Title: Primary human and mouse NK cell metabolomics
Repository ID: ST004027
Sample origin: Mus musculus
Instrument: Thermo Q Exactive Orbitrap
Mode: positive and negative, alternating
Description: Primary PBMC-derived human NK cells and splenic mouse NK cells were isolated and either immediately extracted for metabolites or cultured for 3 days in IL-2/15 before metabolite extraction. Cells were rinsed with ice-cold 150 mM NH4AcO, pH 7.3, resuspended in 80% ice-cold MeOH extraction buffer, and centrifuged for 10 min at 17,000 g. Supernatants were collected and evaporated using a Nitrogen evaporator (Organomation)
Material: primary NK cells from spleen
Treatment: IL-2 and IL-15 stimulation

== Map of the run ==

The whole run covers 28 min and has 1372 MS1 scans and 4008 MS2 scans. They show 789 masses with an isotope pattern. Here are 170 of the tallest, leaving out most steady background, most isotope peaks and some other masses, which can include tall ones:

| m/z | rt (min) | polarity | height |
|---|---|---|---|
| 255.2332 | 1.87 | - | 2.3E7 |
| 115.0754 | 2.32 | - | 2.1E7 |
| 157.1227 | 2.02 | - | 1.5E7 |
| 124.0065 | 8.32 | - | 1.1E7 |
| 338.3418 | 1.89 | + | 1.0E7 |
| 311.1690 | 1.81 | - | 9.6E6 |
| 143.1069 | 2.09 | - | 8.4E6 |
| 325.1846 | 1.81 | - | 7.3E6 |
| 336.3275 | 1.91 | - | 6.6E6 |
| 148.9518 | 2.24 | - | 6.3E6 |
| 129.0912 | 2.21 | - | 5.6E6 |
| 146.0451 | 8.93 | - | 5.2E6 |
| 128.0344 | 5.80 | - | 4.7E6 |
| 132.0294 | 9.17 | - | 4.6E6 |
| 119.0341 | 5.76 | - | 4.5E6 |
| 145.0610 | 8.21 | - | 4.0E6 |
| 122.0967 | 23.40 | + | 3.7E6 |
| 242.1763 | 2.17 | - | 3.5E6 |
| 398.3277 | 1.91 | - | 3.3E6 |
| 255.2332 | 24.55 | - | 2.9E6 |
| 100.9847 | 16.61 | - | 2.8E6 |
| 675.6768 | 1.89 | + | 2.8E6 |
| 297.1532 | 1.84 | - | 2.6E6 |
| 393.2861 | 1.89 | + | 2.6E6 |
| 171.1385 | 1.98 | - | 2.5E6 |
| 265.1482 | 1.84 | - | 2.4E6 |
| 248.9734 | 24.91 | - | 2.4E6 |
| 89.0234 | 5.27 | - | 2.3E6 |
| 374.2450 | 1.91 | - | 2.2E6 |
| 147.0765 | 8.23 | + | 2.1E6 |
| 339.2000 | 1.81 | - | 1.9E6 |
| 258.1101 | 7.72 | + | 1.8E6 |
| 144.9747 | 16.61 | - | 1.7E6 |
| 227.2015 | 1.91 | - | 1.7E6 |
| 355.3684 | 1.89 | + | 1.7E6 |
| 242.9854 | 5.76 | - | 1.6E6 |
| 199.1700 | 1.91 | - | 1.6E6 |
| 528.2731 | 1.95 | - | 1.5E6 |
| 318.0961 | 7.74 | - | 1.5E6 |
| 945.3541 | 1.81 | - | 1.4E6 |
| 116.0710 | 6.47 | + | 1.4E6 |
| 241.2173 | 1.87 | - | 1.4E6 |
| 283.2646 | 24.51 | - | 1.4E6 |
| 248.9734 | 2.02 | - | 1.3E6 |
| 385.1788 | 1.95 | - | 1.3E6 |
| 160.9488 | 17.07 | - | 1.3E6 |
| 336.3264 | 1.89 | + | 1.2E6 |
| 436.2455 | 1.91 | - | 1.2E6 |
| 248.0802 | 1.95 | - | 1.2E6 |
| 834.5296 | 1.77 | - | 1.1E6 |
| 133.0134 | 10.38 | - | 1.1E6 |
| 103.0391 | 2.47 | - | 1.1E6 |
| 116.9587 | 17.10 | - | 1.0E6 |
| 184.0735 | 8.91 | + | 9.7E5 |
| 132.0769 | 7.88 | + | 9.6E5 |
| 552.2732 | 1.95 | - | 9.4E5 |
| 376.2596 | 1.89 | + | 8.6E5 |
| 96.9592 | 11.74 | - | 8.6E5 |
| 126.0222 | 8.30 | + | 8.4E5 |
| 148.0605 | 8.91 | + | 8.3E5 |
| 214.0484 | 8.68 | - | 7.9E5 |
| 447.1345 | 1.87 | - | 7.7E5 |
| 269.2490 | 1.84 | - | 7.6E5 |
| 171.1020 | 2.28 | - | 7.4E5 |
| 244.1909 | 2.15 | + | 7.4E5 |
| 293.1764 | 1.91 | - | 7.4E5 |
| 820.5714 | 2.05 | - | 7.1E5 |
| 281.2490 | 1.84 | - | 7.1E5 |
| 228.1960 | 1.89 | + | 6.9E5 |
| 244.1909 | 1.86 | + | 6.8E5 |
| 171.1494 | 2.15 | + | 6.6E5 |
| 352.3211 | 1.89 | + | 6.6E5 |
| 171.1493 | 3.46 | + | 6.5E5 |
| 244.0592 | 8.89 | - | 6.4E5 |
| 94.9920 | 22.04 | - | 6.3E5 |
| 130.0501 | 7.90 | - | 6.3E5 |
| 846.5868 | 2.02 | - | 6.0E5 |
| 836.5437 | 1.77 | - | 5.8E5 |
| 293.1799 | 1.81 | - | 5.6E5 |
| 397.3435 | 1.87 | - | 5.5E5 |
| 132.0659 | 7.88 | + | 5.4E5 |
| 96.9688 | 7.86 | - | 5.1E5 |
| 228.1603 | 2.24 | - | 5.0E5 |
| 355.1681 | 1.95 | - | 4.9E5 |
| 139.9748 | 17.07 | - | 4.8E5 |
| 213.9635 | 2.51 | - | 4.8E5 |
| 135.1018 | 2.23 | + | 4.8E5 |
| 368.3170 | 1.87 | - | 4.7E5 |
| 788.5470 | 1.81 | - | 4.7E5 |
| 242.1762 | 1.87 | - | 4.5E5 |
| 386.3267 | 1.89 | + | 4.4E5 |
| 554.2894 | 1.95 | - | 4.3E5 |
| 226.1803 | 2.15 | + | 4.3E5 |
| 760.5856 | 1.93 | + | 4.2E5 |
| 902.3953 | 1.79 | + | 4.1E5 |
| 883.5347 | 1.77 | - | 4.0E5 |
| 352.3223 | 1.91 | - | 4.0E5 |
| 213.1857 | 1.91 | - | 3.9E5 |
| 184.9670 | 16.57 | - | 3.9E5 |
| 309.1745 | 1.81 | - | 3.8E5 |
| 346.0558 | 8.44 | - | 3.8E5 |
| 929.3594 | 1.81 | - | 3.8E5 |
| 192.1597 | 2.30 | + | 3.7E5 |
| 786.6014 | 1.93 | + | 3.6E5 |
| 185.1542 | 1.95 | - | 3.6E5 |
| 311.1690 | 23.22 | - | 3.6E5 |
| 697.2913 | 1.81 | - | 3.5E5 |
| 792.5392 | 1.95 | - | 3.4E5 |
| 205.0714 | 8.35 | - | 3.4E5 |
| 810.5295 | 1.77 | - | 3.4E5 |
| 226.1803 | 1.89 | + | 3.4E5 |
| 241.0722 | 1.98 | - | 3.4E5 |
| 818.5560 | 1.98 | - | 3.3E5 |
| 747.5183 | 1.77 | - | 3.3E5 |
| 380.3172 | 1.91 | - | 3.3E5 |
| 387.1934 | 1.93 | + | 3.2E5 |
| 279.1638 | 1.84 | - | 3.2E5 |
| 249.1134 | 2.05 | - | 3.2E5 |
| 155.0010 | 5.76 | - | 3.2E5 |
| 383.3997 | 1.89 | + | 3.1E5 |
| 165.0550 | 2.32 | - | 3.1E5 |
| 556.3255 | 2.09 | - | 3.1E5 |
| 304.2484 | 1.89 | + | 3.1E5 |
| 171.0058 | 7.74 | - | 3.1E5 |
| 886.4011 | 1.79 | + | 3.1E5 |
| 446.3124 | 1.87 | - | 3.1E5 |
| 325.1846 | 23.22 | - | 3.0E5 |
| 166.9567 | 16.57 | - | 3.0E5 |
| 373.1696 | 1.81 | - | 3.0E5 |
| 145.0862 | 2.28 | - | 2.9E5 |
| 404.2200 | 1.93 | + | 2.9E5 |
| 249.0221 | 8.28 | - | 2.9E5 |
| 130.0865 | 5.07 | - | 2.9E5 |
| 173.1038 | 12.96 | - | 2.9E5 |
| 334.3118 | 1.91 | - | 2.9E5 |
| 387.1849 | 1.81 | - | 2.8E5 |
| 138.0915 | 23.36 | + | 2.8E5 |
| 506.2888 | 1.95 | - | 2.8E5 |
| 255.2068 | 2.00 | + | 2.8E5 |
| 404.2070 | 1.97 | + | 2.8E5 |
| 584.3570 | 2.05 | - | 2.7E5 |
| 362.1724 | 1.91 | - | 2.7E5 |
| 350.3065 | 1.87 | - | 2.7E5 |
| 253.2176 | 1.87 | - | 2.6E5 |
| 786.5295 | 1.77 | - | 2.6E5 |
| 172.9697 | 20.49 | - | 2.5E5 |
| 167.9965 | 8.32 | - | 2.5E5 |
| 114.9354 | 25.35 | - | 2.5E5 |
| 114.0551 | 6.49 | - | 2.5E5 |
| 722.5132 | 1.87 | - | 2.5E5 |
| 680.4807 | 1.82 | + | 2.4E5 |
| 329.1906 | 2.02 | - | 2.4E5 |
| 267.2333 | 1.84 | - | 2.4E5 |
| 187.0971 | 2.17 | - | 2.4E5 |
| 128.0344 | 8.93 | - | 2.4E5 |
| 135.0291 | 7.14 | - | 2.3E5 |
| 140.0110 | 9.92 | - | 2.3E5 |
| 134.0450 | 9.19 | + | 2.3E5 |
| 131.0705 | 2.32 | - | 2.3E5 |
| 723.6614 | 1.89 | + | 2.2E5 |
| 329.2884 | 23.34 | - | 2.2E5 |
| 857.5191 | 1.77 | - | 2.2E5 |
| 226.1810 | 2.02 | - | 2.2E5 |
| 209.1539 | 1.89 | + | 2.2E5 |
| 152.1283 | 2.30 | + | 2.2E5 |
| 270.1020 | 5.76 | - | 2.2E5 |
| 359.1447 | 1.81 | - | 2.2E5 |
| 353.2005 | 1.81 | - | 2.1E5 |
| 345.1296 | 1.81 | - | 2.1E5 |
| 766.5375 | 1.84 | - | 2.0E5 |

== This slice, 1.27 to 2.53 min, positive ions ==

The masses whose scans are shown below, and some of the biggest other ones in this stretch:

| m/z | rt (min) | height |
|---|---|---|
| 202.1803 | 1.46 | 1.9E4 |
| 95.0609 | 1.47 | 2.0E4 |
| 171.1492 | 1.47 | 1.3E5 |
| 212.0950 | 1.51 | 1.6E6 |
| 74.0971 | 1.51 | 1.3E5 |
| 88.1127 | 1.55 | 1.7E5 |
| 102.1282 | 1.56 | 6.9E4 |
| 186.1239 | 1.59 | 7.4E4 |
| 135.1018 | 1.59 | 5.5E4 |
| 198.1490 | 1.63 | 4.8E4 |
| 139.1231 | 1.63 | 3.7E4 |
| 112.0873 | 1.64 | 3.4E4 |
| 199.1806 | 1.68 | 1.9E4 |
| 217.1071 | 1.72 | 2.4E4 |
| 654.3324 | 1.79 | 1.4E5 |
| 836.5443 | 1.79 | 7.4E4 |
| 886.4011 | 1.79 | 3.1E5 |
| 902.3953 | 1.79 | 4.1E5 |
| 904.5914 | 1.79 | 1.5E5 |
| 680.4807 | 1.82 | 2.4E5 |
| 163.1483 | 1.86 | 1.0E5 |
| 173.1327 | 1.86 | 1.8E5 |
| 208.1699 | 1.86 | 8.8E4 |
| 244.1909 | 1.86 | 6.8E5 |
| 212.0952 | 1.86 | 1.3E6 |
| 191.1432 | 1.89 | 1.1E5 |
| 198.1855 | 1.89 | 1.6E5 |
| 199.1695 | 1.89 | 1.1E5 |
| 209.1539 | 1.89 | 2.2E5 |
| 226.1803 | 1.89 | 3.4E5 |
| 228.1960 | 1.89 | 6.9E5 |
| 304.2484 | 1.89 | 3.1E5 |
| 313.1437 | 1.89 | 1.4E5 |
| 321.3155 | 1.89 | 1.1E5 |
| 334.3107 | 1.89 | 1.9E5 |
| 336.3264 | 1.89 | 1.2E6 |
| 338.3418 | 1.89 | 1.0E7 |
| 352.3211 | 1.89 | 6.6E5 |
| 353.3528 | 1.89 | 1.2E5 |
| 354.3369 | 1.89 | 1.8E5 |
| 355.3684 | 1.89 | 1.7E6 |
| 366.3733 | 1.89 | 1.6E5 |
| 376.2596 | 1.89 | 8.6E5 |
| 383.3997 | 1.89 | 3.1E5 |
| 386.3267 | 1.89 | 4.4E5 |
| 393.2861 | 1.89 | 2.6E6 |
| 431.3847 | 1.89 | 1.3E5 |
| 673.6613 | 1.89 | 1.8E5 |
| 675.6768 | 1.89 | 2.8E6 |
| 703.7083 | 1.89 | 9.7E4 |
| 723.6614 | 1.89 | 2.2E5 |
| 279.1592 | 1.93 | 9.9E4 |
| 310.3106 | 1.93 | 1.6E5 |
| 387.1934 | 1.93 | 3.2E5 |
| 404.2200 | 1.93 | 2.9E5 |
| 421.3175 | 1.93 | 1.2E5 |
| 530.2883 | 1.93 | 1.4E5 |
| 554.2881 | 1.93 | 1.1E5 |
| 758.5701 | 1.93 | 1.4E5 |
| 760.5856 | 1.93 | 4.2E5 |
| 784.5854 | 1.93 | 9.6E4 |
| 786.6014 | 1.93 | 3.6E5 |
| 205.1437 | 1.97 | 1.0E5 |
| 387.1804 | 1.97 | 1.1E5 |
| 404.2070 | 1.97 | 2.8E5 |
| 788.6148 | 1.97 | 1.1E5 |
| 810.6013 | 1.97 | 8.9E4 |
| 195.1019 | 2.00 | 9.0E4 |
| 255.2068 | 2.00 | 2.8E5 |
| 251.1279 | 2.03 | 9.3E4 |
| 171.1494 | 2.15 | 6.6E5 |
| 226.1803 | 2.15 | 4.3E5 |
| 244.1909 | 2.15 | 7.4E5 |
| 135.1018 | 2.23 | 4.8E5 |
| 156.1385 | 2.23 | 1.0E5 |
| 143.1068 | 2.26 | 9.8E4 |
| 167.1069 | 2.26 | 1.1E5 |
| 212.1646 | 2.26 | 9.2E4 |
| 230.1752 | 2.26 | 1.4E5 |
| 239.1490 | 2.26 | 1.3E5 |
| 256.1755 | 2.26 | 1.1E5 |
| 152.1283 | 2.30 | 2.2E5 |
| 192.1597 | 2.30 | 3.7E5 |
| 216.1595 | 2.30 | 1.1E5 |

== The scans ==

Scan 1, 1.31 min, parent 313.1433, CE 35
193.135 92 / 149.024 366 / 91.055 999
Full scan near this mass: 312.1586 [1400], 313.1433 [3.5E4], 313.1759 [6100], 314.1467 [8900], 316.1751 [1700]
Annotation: Likely Benzyl butyl phthalate, CCCCOC(=O)c1ccccc1C(=O)OCc1ccccc1 or a close isomer (C19H20O4, [M+H]+). Estimated probability 0.86. Likely class: Benzene and substituted derivatives.
Peak assignments:
  149.024 C8H5O3+
  91.055 C7H7+

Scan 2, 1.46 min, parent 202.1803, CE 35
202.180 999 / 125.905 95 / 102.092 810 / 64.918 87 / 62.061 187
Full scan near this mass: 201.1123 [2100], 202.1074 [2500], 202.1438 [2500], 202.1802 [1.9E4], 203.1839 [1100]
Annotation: [M+H]+ of C11H23NO2, probably 4-Hydroxy-1-(2-hydroxyethyl)-2,2,6,6-tetramethylpiperidine, CC1(C)CC(O)CC(C)(C)N1CCO. Estimated probability 0.81.
Structure candidates for C11H23NO2 [M+H]+, most likely first:
  4-Hydroxy-1-(2-hydroxyethyl)-2,2,6,6-tetramethylpiperidine, CC1(C)CC(O)CC(C)(C)N1CCO (0.81)
  something else (0.19)
Peak assignments:
  202.180 C11H24NO2+ (precursor)
  102.092 C5H12NO+
  62.061 C2H8NO+

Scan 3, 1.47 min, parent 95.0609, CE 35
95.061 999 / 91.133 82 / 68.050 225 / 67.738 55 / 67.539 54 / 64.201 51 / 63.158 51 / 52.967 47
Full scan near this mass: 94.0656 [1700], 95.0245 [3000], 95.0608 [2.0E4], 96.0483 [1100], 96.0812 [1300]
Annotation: The ion is C5H7N2+. This scan alone may not settle the call.

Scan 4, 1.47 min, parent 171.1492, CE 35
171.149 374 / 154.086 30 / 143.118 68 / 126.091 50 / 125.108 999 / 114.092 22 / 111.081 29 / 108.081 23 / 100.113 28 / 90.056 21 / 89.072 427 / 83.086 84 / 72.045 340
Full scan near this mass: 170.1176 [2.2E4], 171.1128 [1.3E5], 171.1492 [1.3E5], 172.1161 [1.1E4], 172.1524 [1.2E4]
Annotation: Ion C9H19N2O+, likely [M+H]+ of C9H18N2O; structure open. Estimated probability 0.80. The spectrum may be mixed.
Peak assignments:
  171.149 C9H19N2O+ (precursor)
  143.118 C7H15N2O+ (C2H4 lost)
  126.091 C7H12NO+ (C2H7N lost)
  125.108 C7H13N2+ (C2H6O lost)
  89.072 C3H9N2O+ (C6H10 lost)
  83.086 C6H11+ (C3H8N2O lost)
  72.045 C3H6NO+ (C6H13N lost)

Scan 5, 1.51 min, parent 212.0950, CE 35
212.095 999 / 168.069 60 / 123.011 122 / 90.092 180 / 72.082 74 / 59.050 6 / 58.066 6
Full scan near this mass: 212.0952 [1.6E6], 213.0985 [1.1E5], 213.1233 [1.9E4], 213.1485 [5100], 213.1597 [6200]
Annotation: The ion is C7H18NO4S+. Estimated probability 1.00. Likely class: Organic sulfonic acids and derivatives.
Peak assignments:
  212.095 C7H18NO4S+ (precursor)
  168.069 C5H14NO3S+ (C2H4O lost)
  123.011 C3H7O3S+ (C4H11NO lost)
  90.092 C4H12NO+
  72.082 C4H10N+

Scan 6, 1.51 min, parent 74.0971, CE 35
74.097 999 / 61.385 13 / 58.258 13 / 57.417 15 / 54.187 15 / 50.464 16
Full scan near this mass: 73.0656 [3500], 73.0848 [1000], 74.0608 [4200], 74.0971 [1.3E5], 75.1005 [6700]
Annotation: The ion is C4H12N+. May be an in-source fragment.

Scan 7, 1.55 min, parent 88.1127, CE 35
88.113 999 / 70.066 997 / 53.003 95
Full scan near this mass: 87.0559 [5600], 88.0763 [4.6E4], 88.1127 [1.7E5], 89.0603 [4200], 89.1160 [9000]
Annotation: The ion is C5H14N+.

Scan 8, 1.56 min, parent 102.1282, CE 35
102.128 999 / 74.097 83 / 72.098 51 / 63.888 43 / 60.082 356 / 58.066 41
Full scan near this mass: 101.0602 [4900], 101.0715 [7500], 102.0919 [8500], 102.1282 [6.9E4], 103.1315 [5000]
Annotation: The ion is C6H16N+. Estimated probability 1.00. Likely class: Organonitrogen compounds.
Peak assignments:
  102.128 C6H16N+ (precursor)
  74.097 C4H12N+ (C2H4 lost)
  60.082 C3H10N+ (C3H6 lost)
  58.066 C3H8N+ (C3H8 lost)

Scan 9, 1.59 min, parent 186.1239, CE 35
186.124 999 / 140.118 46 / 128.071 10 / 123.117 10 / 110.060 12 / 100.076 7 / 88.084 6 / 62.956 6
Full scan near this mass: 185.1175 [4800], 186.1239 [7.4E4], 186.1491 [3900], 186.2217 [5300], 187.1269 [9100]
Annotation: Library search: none. Candidate ion formulas, none certain: C8H16N3O2+, score 0.63. The first would be C8H15N3O2 as [M+H]+. Under C8H16N3O2+: assigned product ions: 140.118 C7H14N3+, 128.071 C6H10NO2+, 110.060 C6H8NO+, 100.076 C5H10NO+. Neutral losses: CH2O2 to 140.118.

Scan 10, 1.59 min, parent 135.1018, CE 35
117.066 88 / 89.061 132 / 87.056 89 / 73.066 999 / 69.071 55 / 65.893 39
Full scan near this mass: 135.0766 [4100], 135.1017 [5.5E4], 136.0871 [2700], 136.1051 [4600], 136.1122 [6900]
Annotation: Tentatively 2-(2-Ethoxyethoxy)ethanol, CCOCCOCCO (C6H14O3, [M+H]+). Estimated probability 0.53. Likely class: Organooxygen compounds.
Structure candidates for C6H14O3 [M+H]+, most likely first:
  2-(2-Ethoxyethoxy)ethanol, CCOCCOCCO (0.53)
  something else (0.47)
Peak assignments:
  89.061 C4H9O2+ (C2H6O lost)
  73.066 C4H9O+ (C2H6O2 lost)
  69.071 C5H9+

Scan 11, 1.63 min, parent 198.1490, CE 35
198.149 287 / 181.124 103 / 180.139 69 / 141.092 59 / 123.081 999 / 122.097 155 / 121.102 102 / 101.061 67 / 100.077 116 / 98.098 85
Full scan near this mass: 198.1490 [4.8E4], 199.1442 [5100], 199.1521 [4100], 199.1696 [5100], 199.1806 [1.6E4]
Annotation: The ion is C11H20NO2+. Estimated probability 1.00.
Peak assignments:
  198.149 C11H20NO2+ (precursor)
  181.124 C11H17O2+ (NH3 lost)
  180.139 C11H18NO+ (H2O lost)
  141.092 C8H13O2+ (C3H7N lost)
  123.081 C8H11O+ (C3H9NO lost)
  122.097 C8H12N+ (C3H8O2 lost)
  121.102 C9H13+ (C2H7NO2 lost)
  101.061 C5H9O2+ (C6H11N lost)
  100.077 C5H10NO+ (C6H10O lost)
  98.098 C6H12N+

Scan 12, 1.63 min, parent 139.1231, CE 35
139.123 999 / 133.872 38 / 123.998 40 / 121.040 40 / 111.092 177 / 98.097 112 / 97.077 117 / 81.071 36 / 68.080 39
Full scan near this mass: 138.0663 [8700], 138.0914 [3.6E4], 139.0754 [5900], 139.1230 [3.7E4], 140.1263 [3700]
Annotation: The ion is C8H15N2+. Estimated probability 1.00.
Peak assignments:
  139.123 C8H15N2+ (precursor)
  111.092 C6H11N2+ (C2H4 lost)
  98.097 C6H12N+ (C2H3N lost)
  97.077 C5H9N2+ (C3H6 lost)
  81.071 C6H9+ (C2H6N2 lost)

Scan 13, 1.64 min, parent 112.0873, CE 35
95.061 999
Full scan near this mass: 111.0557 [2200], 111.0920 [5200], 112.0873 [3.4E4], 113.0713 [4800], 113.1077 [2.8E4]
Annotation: [M+H]+ of C5H9N3, probably Histamine, NCCc1c[nH]cn1. Estimated probability 0.90. Likely class: Organonitrogen compounds. This scan alone may not settle the call.
Structure candidates for C5H9N3 [M+H]+, most likely first:
  Histamine, NCCc1c[nH]cn1 (0.90)
  something else (0.10)
Peak assignments:
  95.061 C5H7N2+ (NH3 lost)

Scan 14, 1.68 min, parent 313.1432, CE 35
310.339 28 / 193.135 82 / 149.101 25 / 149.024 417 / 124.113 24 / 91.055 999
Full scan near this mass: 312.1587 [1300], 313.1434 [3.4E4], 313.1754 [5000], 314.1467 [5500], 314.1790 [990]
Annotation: Likely Benzyl butyl phthalate, CCCCOC(=O)c1ccccc1C(=O)OCc1ccccc1 or a close isomer (C19H20O4, [M+H]+). Estimated probability 0.86. Likely class: Benzene and substituted derivatives.
Peak assignments:
  149.024 C8H5O3+
  91.055 C7H7+

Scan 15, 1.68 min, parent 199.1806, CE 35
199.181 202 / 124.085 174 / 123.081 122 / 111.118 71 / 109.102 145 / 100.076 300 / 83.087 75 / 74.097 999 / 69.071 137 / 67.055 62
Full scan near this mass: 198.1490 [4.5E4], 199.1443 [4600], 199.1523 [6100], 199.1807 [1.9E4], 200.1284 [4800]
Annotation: Ion C11H23N2O+, likely [M+H]+ of C11H22N2O; structure open. Estimated probability 0.88. Likely class: Organic carbonic acids and derivatives. The spectrum may be mixed.
Structure candidates for C11H22N2O [M+H]+, most likely first:
  3-cyclohexyl-1,1-diethylurea, CCN(CC)C(=O)NC1CCCCC1 (0.11)
  something else (0.89)
Peak assignments:
  199.181 C11H23N2O+ (precursor)
  111.118 C8H15+ (C3H8N2O lost)
  109.102 C8H13+ (C3H10N2O lost)
  100.076 C5H10NO+ (C6H13N lost)
  83.087 C6H11+
  74.097 C4H12N+
  69.071 C5H9+
  67.055 C5H7+

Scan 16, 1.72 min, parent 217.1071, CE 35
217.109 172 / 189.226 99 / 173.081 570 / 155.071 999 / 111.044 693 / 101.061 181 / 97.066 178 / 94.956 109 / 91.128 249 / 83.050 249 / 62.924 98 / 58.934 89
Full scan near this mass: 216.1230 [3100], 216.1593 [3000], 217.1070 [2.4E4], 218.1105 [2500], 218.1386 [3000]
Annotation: Ion C10H17O5+, likely [M+H]+ of C10H16O5; structure open. Estimated probability 0.77.
Peak assignments:
  217.109 C10H17O5+ (precursor)
  173.081 C8H13O4+ (C2H4O lost)
  155.071 C8H11O3+ (C2H6O2 lost)
  111.044 C6H7O2+
  101.061 C5H9O2+
  97.066 C6H9O+
  83.050 C5H7O+

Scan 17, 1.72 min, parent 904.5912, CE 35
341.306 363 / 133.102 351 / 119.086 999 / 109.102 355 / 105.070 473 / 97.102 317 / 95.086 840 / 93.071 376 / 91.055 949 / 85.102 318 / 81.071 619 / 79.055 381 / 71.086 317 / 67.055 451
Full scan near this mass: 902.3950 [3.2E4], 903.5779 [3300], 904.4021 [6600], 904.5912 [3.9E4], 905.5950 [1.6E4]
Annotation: Probably PI 38:4, C47H83O13P, as [M+NH4]+. Estimated probability 0.71.
Peak assignments:
  341.306 C21H41O3+
  133.102 C10H13+
  119.086 C9H11+
  109.102 C8H13+
  105.070 C8H9+
  97.102 C7H13+
  95.086 C7H11+
  93.071 C7H9+
  91.055 C7H7+
  85.102 C6H13+
  81.071 C6H9+
  79.055 C6H7+
  71.086 C5H11+
  67.055 C5H7+

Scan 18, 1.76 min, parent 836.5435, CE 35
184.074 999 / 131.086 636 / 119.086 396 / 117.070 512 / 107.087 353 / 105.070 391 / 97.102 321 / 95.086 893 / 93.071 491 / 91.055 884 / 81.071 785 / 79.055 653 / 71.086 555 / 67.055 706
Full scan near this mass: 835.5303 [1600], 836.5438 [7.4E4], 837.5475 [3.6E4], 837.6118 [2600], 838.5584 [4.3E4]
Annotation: Ion C46H79NO10P+, likely [M+H]+ of C46H78NO10P; structure open. Estimated probability 0.92. Likely class: Glycerophospholipids.
Peak assignments:
  184.074 C5H15NO4P+
  131.086 C10H11+
  119.086 C9H11+
  117.070 C9H9+
  107.087 C8H11+
  105.070 C8H9+
  97.102 C7H13+
  95.086 C7H11+
  93.071 C7H9+
  91.055 C7H7+
  81.071 C6H9+
  79.055 C6H7+
  71.086 C5H11+
  67.055 C5H7+

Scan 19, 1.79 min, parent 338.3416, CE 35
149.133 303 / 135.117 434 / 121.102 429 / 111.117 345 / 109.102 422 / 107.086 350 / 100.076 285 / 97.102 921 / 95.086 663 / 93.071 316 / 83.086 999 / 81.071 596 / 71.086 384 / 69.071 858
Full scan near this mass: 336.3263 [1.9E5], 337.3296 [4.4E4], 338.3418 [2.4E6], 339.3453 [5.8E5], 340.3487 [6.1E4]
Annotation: Ion C22H44NO+, likely [M+H]+ of C22H43NO; structure open. Estimated probability 0.94. Likely class: Fatty Acyls.
Peak assignments:
  149.133 C11H17+
  135.117 C10H15+
  121.102 C9H13+
  111.117 C8H15+
  109.102 C8H13+
  107.086 C8H11+
  100.076 C5H10NO+
  97.102 C7H13+
  95.086 C7H11+
  93.071 C7H9+
  83.086 C6H11+
  81.071 C6H9+
  71.086 C5H11+
  69.071 C5H9+

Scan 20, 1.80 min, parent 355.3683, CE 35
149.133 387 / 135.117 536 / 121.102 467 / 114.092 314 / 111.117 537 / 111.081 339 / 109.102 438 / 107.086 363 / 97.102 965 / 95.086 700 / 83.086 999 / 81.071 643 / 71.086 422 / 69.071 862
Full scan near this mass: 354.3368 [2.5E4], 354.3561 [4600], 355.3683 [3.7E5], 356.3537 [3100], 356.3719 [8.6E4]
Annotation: Comes out with scan 19, and together they fit one molecule, C22H43NO, as [M+H]+ there and [M+NH4]+ here. Tentatively the lipid FA 22:1 amide (C22H43NO, [M+NH4]+). Estimated probability 0.60.
Peak assignments:
  149.133 C11H17+
  135.117 C10H15+
  121.102 C9H13+
  114.092 C6H12NO+
  111.117 C8H15+
  111.081 C7H11O+
  109.102 C8H13+
  107.086 C8H11+
  97.102 C7H13+
  95.086 C7H11+
  83.086 C6H11+
  81.071 C6H9+
  71.086 C5H11+
  69.071 C5H9+

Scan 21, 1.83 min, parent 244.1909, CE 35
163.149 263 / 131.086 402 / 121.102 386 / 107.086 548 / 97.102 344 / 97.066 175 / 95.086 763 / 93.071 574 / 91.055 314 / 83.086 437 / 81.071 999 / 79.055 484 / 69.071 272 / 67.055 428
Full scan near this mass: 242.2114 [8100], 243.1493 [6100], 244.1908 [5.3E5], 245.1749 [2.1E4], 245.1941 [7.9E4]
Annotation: The ion is C13H26NO3+. Estimated probability 1.00.
Peak assignments:
  163.149 C12H19+
  131.086 C10H11+
  121.102 C9H13+
  107.086 C8H11+
  97.102 C7H13+
  97.066 C6H9O+
  95.086 C7H11+
  93.071 C7H9+
  91.055 C7H7+
  83.086 C6H11+
  81.071 C6H9+
  79.055 C6H7+
  69.071 C5H9+
  67.055 C5H7+

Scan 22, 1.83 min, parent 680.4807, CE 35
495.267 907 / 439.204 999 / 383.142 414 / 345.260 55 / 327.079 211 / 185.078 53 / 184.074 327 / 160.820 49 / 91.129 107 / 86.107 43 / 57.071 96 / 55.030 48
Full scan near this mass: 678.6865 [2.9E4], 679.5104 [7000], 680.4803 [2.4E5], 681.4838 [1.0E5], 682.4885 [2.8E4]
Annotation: Tentative composition C42H67NO4P+. Estimated probability 0.66.
Peak assignments:
  495.267 C30H40O4P+
  439.204 C26H32O4P+
  383.142 C22H24O4P+
  184.074 C5H15NO4P+
  57.071 C4H9+

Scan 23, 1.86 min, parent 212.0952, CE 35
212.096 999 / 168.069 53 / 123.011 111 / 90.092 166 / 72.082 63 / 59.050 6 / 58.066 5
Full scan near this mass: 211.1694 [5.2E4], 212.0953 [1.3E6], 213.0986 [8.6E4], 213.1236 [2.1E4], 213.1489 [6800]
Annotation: The ion is C7H18NO4S+. Estimated probability 1.00. Likely class: Organic sulfonic acids and derivatives.
Peak assignments:
  212.096 C7H18NO4S+ (precursor)
  168.069 C5H14NO3S+ (C2H4O lost)
  123.011 C3H7O3S+ (C4H11NO lost)
  90.092 C4H12NO+
  72.082 C4H10N+

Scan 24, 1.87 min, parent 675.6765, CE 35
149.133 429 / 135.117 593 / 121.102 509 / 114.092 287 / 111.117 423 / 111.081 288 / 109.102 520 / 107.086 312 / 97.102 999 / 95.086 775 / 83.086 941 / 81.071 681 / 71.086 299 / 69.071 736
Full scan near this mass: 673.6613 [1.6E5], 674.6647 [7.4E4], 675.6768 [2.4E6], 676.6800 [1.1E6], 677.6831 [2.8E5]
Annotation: Elutes with scan 20, and the two masses fit one molecule, C22H43NO, as [M+NH4]+ there and [2M+H]+ here. So this ion is probably C44H87N2O2+.
Peak assignments:
  149.133 C11H17+
  135.117 C10H15+
  121.102 C9H13+
  114.092 C6H12NO+
  111.117 C8H15+
  111.081 C7H11O+
  109.102 C8H13+
  107.086 C8H11+
  97.102 C7H13+
  95.086 C7H11+
  83.086 C6H11+
  81.071 C6H9+
  71.086 C5H11+
  69.071 C5H9+

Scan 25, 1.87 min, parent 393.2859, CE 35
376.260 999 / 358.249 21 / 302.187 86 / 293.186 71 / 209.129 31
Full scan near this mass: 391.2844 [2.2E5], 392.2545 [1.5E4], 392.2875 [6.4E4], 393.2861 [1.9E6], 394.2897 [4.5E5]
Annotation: Tentatively CC(C)(C)C(=O)Nc1cc(NC(=O)C(C)(C)C)cc(NC(=O)C(C)(C)C)c1 (C21H33N3O3, [M+NH4]+). Estimated probability 0.65. Likely class: Benzene and substituted derivatives.
Structure candidates for C21H33N3O3 [M+NH4]+, most likely first:
  CC(C)(C)C(=O)Nc1cc(NC(=O)C(C)(C)C)cc(NC(=O)C(C)(C)C)c1 (0.65)
  N-[3,5-bis(2-methylbutanoylamino)phenyl]-2-methylbutanamide, CCC(C)C(=O)Nc1cc(NC(=O)C(C)CC)cc(NC(=O)C(C)CC)c1 (0.05)
  something else (0.30)
Peak assignments:
  376.260 C21H34N3O3+ (NH3 lost)
  293.186 C16H25N2O3+

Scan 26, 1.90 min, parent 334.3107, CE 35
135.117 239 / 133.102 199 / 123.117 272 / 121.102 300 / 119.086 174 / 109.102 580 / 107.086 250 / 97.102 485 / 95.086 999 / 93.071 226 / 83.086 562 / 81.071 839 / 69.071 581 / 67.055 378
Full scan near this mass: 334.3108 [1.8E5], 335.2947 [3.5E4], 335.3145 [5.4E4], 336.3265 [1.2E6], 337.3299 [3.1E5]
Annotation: The ion is C22H40NO+. Estimated probability 1.00.
Peak assignments:
  135.117 C10H15+
  133.102 C10H13+
  123.117 C9H15+
  121.102 C9H13+
  119.086 C9H11+
  109.102 C8H13+
  107.086 C8H11+
  97.102 C7H13+
  95.086 C7H11+
  93.071 C7H9+
  83.086 C6H11+
  81.071 C6H9+
  69.071 C5H9+
  67.055 C5H7+

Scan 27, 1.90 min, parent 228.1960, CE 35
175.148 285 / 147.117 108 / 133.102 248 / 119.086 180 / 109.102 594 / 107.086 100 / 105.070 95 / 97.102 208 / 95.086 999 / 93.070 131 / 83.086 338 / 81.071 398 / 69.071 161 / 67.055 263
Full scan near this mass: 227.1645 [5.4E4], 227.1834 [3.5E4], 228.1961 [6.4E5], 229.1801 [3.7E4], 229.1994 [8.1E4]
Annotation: The ion is C13H26NO2+. Estimated probability 1.00.
Peak assignments:
  175.148 C13H19+ (2 H2O + NH3 lost)
  147.117 C11H15+
  133.102 C10H13+
  119.086 C9H11+
  109.102 C8H13+
  107.086 C8H11+
  105.070 C8H9+
  97.102 C7H13+
  95.086 C7H11+
  93.070 C7H9+
  83.086 C6H11+
  81.071 C6H9+
  69.071 C5H9+
  67.055 C5H7+

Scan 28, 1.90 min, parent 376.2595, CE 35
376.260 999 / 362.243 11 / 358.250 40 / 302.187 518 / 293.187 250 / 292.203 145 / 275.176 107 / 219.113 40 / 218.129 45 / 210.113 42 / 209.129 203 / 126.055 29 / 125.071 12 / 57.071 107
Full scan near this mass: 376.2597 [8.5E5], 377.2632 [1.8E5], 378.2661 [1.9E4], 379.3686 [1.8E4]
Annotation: Comes out with scan 25, and together they fit one molecule, C21H33N3O3, as [M+NH4]+ there and [M+H]+ here. So this ion is probably C21H34N3O3+.
Peak assignments:
  376.260 C21H34N3O3+ (precursor)
  358.250 C21H32N3O2+ (H2O lost)
  302.187 C17H24N3O2+ (C4H10O lost)
  293.187 C16H25N2O3+ (C5H9N lost)
  292.203 C16H26N3O2+ (C5H8O lost)
  275.176 C16H23N2O2+
  219.113 C12H15N2O2+
  218.129 C12H16N3O+
  210.113 C11H16NO3+
  209.129 C11H17N2O2+
  126.055 C6H8NO2+
  57.071 C4H9+

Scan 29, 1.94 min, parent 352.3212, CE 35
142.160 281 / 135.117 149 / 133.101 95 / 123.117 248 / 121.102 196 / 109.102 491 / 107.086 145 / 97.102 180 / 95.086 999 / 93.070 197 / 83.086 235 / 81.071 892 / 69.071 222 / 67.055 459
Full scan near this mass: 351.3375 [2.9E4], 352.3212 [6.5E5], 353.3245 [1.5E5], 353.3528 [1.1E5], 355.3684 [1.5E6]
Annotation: The ion is C22H42NO2+. Estimated probability 1.00. Likely class: Fatty Acyls.
Peak assignments:
  135.117 C10H15+
  133.101 C10H13+
  123.117 C9H15+
  121.102 C9H13+
  109.102 C8H13+
  107.086 C8H11+
  97.102 C7H13+
  95.086 C7H11+
  93.070 C7H9+
  83.086 C6H11+
  81.071 C6H9+
  69.071 C5H9+
  67.055 C5H7+

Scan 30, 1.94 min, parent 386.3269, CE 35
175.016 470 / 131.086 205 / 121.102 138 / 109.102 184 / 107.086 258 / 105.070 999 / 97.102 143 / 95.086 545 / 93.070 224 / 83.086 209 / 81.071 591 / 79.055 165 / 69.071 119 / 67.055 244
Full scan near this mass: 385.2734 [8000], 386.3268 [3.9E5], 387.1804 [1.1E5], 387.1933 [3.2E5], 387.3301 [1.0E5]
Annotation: Tentative composition C22H44NO4+. This scan alone may not settle the call. Estimated probability 0.79.
Peak assignments:
  131.086 C10H11+
  121.102 C9H13+
  109.102 C8H13+
  107.086 C8H11+
  105.070 C8H9+
  97.102 C7H13+
  95.086 C7H11+
  93.070 C7H9+
  83.086 C6H11+
  81.071 C6H9+
  79.055 C6H7+
  69.071 C5H9+
  67.055 C5H7+

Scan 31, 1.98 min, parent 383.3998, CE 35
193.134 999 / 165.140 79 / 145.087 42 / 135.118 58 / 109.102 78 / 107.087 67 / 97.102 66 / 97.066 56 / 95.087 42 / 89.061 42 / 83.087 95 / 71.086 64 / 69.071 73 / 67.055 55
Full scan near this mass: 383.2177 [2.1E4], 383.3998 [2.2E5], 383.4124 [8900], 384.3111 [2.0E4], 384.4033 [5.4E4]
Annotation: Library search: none. Candidate ion formulas, none certain: C24H51N2O+, score 0.87. The first would be C24H50N2O as [M+H]+. Under C24H51N2O+: fragment formulas: 135.118 C10H15+, 109.102 C8H13+, 107.087 C8H11+, 97.102 C7H13+, 97.066 C6H9O+, 95.087 C7H11+, 83.087 C6H11+, 71.086 C5H11+, 69.071 C5H9+, 67.055 C5H7+.

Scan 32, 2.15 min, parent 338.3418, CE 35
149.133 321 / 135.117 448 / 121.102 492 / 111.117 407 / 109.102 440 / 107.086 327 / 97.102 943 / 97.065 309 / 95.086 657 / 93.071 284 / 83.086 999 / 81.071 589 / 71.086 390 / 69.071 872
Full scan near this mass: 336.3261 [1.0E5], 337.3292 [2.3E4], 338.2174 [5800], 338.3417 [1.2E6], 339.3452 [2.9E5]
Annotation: This mass peaks at the same time as that of scan 20, and the two masses fit one molecule, C22H43NO, as [M+NH4]+ there and [M+H]+ here. So this ion is probably C22H44NO+.
Peak assignments:
  149.133 C11H17+
  135.117 C10H15+
  121.102 C9H13+
  111.117 C8H15+
  109.102 C8H13+
  107.086 C8H11+
  97.102 C7H13+
  97.065 C6H9O+
  95.086 C7H11+
  93.071 C7H9+
  83.086 C6H11+
  81.071 C6H9+
  71.086 C5H11+
  69.071 C5H9+

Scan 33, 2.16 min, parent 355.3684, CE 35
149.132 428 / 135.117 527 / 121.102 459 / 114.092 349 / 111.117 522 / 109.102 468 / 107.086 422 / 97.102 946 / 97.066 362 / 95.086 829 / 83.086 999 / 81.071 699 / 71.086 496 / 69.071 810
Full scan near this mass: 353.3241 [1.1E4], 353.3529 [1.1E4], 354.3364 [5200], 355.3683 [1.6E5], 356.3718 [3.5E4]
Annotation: This mass peaks at the same time as that of scan 19, and the two masses fit one molecule, C22H43NO, as [M+H]+ there and [M+NH4]+ here. Tentatively the lipid FA 22:1 amide (C22H43NO, [M+NH4]+). Estimated probability 0.59.
Peak assignments:
  149.132 C11H17+
  135.117 C10H15+
  121.102 C9H13+
  114.092 C6H12NO+
  111.117 C8H15+
  109.102 C8H13+
  107.086 C8H11+
  97.102 C7H13+
  97.066 C6H9O+
  95.086 C7H11+
  83.086 C6H11+
  81.071 C6H9+
  71.086 C5H11+
  69.071 C5H9+

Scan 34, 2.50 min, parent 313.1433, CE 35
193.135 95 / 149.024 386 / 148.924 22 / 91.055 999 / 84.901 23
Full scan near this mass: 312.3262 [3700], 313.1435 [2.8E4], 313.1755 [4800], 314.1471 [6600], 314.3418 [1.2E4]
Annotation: Likely Benzyl butyl phthalate, CCCCOC(=O)c1ccccc1C(=O)OCc1ccccc1 or a close isomer (C19H20O4, [M+H]+). Estimated probability 0.86. Likely class: Benzene and substituted derivatives.
Peak assignments:
  149.024 C8H5O3+
  91.055 C7H7+

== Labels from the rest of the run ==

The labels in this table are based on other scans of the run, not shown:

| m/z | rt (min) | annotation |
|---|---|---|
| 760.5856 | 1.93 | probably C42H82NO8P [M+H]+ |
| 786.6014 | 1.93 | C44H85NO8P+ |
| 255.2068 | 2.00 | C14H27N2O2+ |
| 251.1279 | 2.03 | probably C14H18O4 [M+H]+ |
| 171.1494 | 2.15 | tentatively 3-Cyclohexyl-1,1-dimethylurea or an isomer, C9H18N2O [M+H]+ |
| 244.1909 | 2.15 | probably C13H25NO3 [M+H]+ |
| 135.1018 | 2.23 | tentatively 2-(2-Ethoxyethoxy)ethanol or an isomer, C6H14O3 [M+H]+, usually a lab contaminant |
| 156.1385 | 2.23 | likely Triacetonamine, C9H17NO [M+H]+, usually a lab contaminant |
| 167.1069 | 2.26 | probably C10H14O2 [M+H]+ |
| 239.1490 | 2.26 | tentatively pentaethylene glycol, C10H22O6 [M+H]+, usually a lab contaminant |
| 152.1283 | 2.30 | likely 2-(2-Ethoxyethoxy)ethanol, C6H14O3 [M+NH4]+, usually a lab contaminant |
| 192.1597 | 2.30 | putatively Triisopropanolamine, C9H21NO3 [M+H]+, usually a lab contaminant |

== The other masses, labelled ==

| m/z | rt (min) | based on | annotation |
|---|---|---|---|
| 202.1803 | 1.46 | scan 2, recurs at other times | likely 4-Hydroxy-1-(2-hydroxyethyl)-2,2,6,6-tetramethylpiperidine, C11H23NO2 [M+H]+, usually a lab contaminant (perhaps background, or a peak's tail) |
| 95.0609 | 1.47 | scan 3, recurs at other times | probably C5H7N2+ (perhaps background, or a peak's tail) |
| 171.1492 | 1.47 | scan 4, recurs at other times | probably C9H18N2O [M+H]+ (the spectrum may be mixed) (perhaps background, or a peak's tail) |
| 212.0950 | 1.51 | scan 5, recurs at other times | C7H18NO4S+ (perhaps background, or a peak's tail) |
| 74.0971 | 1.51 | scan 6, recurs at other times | probably C4H12N+ (perhaps background, or a peak's tail) |
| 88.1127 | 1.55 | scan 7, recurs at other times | probably C5H14N+ (perhaps background, or a peak's tail) |
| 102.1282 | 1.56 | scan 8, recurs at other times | C6H16N+ (perhaps background, or a peak's tail) |
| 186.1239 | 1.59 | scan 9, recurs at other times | no label (perhaps background, or a peak's tail) |
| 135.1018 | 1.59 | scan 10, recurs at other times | tentatively 2-(2-Ethoxyethoxy)ethanol, C6H14O3 [M+H]+, usually a lab contaminant (perhaps background, or a peak's tail) |
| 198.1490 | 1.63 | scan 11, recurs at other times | C11H20NO2+ (perhaps background, or a peak's tail) |
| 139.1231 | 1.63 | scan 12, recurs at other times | C8H15N2+ (perhaps background, or a peak's tail) |
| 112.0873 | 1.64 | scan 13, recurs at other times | likely Histamine, C5H9N3 [M+H]+ (perhaps background, or a peak's tail) |
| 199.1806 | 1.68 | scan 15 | probably C11H22N2O [M+H]+ (the spectrum may be mixed) |
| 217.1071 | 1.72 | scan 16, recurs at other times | probably C10H16O5 [M+H]+ (perhaps background, or a peak's tail) |
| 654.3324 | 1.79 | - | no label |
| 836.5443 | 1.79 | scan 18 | probably C46H78NO10P [M+H]+ |
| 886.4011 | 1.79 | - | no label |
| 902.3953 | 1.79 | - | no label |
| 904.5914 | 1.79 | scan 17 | likely PI 38:4, C47H83O13P [M+NH4]+ |
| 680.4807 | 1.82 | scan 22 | tentatively C42H67NO4P+ |
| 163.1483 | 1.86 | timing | probably an in-source fragment of the molecule that gives 244.1909 (C13H26NO3+) |
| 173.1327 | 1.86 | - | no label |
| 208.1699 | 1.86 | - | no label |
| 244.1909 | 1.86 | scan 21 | C13H26NO3+ |
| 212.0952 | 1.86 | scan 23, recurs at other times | C7H18NO4S+ (perhaps background, or a peak's tail) |
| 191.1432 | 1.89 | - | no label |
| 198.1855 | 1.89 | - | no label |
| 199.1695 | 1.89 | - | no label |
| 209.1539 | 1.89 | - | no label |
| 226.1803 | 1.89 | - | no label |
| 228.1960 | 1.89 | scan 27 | C13H26NO2+ |
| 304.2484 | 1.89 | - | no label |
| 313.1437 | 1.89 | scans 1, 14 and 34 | likely Benzyl butyl phthalate or an isomer, C19H20O4 [M+H]+, usually a lab contaminant |
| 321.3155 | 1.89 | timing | probably [M+H-NH3]+ of the molecule that gives 355.3684 (tentatively FA 22:1 amide), usually a lab contaminant |
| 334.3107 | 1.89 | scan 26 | C22H40NO+ |
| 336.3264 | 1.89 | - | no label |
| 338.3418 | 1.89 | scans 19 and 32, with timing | probably [M+H]+ of the molecule that gives 355.3684 (tentatively FA 22:1 amide), usually a lab contaminant |
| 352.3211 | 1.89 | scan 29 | C22H42NO2+ |
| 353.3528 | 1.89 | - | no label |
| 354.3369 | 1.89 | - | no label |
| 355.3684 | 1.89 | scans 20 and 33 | tentatively FA 22:1 amide, C22H43NO [M+NH4]+, usually a lab contaminant |
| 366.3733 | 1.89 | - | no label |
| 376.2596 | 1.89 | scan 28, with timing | probably [M+H]+ of the molecule that gives 393.2861 (C21H33N3O3), usually a lab contaminant |
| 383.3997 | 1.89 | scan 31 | no label |
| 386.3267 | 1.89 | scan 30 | tentatively C22H44NO4+ |
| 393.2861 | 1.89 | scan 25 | tentatively CC(C)(C)C(=O)Nc1cc(NC(=O)C(C)(C)C)cc(NC(=O)C(C)(C)C)c1, C21H33N3O3 [M+NH4]+, usually a lab contaminant |
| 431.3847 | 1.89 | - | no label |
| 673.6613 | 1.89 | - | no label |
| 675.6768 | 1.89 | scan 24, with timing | probably [2M+H]+ of the molecule that gives 355.3684 (tentatively FA 22:1 amide), usually a lab contaminant |
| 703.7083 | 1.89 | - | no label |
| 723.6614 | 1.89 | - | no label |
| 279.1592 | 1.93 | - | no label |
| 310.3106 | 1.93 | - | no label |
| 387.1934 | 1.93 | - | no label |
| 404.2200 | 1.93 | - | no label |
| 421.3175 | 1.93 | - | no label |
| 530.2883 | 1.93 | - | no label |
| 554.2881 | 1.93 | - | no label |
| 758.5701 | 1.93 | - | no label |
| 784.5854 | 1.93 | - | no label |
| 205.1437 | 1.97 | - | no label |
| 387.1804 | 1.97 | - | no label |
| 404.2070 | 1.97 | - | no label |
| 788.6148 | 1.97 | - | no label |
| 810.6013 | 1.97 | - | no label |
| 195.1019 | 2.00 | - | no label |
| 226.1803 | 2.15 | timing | probably [M+H-H2O]+ of the molecule that gives 244.1909 (C13H25NO3) |
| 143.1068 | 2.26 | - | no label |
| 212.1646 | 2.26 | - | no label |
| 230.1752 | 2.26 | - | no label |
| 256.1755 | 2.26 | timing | probably [M+NH4]+ of the molecule that gives 239.1490 (tentatively pentaethylene glycol), usually a lab contaminant |
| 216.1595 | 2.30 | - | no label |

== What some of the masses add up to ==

- At 1.89 min, 2 masses probably come from one molecule, tentatively CC(C)(C)C(=O)Nc1cc(NC(=O)C(C)(C)C)cc(NC(=O)C(C)(C)C)c1 (C21H33N3O3), usually a lab contaminant: 393.2861 [M+NH4]+ and 376.2596 [M+H]+.
- At 1.89 min, 4 masses probably come from one molecule, tentatively FA 22:1 amide (C22H43NO), usually a lab contaminant: 355.3684 [M+NH4]+, 338.3418 [M+H]+, 675.6768 [2M+H]+ and 321.3155 [M+H-NH3]+.
- At 2.15 min, 2 masses probably come from one molecule, C13H25NO3: 244.1909 [M+H]+ and 226.1803 [M+H-H2O]+.
- At 2.26 min, 2 masses probably come from one molecule, tentatively pentaethylene glycol (C10H22O6), usually a lab contaminant: 239.1490 [M+H]+ and 256.1755 [M+NH4]+.